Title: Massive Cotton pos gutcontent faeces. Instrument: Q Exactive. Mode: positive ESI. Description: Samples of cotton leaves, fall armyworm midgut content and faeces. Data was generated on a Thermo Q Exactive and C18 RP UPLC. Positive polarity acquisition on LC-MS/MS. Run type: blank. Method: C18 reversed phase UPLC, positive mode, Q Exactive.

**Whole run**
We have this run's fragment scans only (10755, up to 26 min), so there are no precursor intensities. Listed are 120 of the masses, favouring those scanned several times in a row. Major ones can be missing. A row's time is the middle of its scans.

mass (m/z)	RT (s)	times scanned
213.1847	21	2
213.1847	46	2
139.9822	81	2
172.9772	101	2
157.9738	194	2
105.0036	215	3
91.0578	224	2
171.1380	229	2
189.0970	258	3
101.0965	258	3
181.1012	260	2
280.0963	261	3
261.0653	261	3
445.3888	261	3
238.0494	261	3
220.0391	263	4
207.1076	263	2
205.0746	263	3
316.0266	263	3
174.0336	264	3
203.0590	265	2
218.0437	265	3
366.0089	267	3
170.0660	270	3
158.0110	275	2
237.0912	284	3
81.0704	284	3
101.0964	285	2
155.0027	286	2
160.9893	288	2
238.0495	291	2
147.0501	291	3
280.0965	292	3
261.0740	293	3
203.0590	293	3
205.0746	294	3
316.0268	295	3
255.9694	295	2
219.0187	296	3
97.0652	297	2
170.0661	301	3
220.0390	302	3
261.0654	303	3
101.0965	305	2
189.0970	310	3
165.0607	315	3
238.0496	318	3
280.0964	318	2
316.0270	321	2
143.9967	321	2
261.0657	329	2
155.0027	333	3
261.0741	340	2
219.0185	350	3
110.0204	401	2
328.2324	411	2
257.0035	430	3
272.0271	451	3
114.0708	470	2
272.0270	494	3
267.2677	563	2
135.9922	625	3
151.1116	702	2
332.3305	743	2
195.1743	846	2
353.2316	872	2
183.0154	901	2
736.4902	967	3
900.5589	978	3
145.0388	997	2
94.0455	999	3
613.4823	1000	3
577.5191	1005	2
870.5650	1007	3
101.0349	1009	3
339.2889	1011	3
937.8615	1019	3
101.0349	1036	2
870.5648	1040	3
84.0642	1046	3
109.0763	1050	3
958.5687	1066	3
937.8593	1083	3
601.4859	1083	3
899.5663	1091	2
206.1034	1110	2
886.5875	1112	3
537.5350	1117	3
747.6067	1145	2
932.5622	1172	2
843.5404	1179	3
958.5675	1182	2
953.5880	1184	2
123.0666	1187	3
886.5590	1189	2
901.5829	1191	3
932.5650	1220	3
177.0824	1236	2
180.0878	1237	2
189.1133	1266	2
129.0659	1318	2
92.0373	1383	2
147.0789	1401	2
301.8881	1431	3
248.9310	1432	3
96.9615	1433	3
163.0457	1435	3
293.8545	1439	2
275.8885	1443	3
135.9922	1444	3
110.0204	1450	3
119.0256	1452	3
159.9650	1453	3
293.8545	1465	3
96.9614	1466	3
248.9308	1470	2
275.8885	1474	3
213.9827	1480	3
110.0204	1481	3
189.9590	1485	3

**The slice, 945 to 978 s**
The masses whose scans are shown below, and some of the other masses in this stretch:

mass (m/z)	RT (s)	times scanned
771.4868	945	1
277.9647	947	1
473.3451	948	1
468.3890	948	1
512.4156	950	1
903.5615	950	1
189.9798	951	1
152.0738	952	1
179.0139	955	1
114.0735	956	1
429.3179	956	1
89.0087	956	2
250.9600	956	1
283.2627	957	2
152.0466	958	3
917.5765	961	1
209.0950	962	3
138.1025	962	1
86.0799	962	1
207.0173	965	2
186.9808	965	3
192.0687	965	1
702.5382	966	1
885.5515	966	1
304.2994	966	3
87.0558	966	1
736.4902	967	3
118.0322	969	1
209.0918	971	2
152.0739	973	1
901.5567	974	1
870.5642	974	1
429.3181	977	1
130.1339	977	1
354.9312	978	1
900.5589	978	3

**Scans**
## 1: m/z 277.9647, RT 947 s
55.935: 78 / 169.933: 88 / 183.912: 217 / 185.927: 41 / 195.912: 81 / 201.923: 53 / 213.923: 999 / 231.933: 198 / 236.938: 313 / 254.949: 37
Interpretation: Likely inorganic or metal-containing ion. Confidence 0.80.

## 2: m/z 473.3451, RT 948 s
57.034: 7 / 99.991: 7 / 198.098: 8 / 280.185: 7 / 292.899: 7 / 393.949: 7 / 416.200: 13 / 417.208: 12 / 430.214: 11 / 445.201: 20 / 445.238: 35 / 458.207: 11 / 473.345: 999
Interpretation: Best ion formula, uncertain: C24H50NaO7+. Another ion of the same compound would help confirm this.

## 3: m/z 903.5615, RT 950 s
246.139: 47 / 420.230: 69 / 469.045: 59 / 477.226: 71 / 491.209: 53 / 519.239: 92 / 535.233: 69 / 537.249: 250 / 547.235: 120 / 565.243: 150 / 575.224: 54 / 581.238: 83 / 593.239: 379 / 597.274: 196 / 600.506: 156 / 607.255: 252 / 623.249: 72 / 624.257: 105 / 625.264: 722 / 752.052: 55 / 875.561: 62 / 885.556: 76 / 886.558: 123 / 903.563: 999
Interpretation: C55H75N4O7+; most likely C55H74N4O7 as [M+H]+. No structure assigned.

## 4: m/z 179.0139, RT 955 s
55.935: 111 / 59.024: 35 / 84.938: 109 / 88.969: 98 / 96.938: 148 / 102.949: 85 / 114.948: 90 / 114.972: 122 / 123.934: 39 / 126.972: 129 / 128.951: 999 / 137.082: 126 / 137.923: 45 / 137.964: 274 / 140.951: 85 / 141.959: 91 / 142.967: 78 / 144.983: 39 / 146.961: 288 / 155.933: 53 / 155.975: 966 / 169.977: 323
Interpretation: Likely inorganic or metal-containing ion. Confidence 0.80.

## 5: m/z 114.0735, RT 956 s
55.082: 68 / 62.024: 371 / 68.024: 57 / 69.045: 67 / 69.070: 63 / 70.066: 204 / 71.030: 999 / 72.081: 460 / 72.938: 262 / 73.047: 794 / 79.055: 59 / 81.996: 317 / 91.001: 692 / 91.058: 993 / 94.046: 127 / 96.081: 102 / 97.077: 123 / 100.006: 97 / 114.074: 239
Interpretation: Not annotated.

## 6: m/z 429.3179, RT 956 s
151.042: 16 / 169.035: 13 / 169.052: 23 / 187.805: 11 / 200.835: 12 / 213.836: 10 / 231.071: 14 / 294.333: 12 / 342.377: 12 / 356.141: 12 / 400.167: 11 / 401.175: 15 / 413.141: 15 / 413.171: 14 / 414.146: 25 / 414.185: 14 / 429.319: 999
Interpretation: Best ion formula, uncertain: C22H46NaO6+. Another ion of the same compound would help confirm this.

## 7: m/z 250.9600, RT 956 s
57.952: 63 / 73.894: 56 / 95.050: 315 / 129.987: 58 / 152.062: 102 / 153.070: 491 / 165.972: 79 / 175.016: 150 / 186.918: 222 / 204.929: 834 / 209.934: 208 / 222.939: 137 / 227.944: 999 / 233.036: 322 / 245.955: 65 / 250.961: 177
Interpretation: Likely inorganic or metal-containing ion. Confidence 0.80.

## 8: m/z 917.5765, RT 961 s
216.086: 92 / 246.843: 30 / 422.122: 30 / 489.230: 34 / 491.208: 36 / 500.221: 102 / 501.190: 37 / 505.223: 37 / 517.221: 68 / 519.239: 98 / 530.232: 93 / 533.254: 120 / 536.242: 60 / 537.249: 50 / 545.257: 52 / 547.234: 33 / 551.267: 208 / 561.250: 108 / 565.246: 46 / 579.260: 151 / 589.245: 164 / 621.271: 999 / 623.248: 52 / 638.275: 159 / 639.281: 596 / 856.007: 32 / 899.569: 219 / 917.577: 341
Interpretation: Best ion formula, uncertain: C56H77N4O7+. Confidence 0.53.

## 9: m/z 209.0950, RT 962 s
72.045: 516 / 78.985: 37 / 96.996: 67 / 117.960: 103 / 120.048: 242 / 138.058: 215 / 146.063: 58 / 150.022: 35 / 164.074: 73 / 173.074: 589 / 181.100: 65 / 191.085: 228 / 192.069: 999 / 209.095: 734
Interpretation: Best ion formula, uncertain: C7H17N2O3S+. The call may need more than this one scan. Confidence 0.82.

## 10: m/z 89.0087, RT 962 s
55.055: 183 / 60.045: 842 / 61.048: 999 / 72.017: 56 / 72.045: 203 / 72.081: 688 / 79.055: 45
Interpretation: Not annotated.

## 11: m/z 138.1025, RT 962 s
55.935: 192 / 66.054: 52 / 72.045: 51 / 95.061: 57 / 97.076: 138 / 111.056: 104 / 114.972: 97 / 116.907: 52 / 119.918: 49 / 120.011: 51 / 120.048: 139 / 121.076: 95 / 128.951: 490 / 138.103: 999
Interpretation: Composition C7H12N3+; not identified further.

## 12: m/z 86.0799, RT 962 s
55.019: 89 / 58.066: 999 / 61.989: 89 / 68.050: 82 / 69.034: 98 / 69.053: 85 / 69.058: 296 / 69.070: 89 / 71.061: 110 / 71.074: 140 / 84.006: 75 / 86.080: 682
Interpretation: No annotation.

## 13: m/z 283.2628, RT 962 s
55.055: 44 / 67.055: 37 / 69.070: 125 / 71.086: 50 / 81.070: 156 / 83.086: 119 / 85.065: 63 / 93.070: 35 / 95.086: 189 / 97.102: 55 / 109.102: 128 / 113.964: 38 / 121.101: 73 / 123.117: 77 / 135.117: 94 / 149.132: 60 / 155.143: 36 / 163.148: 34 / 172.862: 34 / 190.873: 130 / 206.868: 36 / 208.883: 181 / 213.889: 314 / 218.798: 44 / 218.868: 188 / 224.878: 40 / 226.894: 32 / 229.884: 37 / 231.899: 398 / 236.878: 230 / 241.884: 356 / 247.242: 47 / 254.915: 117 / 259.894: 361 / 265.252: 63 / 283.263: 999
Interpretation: Best ion formula, uncertain: C18H35O2+. Some main peaks are unassigned, so the spectrum may be mixed.

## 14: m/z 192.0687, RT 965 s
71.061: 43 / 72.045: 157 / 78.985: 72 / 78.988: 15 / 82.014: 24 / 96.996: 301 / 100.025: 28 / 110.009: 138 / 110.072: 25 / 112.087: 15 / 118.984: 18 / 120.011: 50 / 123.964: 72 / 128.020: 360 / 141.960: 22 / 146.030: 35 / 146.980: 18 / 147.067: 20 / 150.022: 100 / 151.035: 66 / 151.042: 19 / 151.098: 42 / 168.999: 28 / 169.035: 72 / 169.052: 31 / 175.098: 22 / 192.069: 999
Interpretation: Mass differences fit C3H6 to 150.022. By mass alone: 72.045 C3H6NO+.

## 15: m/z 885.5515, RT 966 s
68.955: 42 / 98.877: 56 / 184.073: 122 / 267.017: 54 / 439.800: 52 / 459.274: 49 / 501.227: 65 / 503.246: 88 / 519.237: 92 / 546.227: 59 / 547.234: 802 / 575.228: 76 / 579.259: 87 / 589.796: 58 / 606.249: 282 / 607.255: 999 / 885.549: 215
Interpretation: Best ion formula, uncertain: C55H73N4O6+. Confidence 0.84. Class: Tetrapyrroles and derivatives.

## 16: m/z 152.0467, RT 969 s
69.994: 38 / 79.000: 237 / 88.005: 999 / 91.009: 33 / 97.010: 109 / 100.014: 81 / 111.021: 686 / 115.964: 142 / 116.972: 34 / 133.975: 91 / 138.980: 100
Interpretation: Best ion formula, uncertain: C4H11NO3P+. Another ion of the same compound would help confirm this. Some main peaks are unassigned, so the spectrum may be mixed.

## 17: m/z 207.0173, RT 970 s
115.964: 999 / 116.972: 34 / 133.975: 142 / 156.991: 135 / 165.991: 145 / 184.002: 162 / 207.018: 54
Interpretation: Likely inorganic or metal-containing ion. Confidence 0.80.

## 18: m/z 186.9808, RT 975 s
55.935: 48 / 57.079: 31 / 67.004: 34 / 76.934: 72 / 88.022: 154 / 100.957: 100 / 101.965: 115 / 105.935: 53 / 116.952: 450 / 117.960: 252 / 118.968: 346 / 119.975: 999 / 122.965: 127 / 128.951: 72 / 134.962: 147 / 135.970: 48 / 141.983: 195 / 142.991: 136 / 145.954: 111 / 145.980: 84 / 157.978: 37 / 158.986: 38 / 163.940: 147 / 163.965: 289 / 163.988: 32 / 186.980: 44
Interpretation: Likely inorganic or metal-containing ion. Confidence 0.80.

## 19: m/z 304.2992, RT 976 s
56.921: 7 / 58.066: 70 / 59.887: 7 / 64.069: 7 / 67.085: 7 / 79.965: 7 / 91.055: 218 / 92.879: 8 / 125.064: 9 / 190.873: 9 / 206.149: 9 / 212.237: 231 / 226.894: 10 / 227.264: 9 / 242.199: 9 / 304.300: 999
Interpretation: Benzododecinium, CCCCCCCCCCCC[N+](C)(C)Cc1ccccc1 or a close isomer (C21H38N, [M]+). Confidence 0.94. Class: Benzene and substituted derivatives.

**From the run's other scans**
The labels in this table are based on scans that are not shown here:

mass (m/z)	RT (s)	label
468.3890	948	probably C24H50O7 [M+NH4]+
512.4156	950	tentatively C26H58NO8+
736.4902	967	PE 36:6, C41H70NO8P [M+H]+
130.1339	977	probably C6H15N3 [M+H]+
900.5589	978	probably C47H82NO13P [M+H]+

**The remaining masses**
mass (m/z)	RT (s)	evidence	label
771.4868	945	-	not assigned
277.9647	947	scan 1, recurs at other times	probably an inorganic or metal-containing ion (perhaps background, or a peak's tail)
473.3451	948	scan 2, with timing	probably [M+Na]+ of the molecule that gives 468.3890 (C24H50O7)
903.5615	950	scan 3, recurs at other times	probably C55H74N4O7 [M+H]+ (perhaps background, or a peak's tail)
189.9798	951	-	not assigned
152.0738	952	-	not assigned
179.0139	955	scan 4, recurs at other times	probably an inorganic or metal-containing ion (perhaps background, or a peak's tail)
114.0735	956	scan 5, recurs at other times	not assigned (perhaps background, or a peak's tail)
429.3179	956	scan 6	tentatively C22H46NaO6+
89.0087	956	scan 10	not assigned
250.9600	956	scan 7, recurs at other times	probably an inorganic or metal-containing ion (perhaps background, or a peak's tail)
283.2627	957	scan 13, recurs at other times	tentatively C18H35O2+ (the spectrum may be mixed) (perhaps background, or a peak's tail)
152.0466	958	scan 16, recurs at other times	tentatively C4H11NO3P+ (the spectrum may be mixed) (perhaps background, or a peak's tail)
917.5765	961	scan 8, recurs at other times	tentatively C56H77N4O7+ (perhaps background, or a peak's tail)
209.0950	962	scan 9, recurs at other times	tentatively C7H17N2O3S+ (perhaps background, or a peak's tail)
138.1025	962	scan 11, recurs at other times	probably C7H12N3+ (perhaps background, or a peak's tail)
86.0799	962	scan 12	not assigned
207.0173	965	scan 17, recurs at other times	probably an inorganic or metal-containing ion (perhaps background, or a peak's tail)
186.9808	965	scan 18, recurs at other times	probably an inorganic or metal-containing ion (perhaps background, or a peak's tail)
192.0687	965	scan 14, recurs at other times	not assigned (perhaps background, or a peak's tail)
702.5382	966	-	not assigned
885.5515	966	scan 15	tentatively C55H73N4O6+
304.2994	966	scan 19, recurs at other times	Benzododecinium or an isomer, C21H38N [M]+, usually a lab contaminant (perhaps background, or a peak's tail)
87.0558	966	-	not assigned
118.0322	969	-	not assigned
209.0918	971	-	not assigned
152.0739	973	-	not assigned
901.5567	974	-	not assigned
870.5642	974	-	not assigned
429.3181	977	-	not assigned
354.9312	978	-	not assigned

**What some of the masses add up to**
- At 948 s, 2 masses probably come from one molecule, C24H50O7: 468.3890 [M+NH4]+ and 473.3451 [M+Na]+.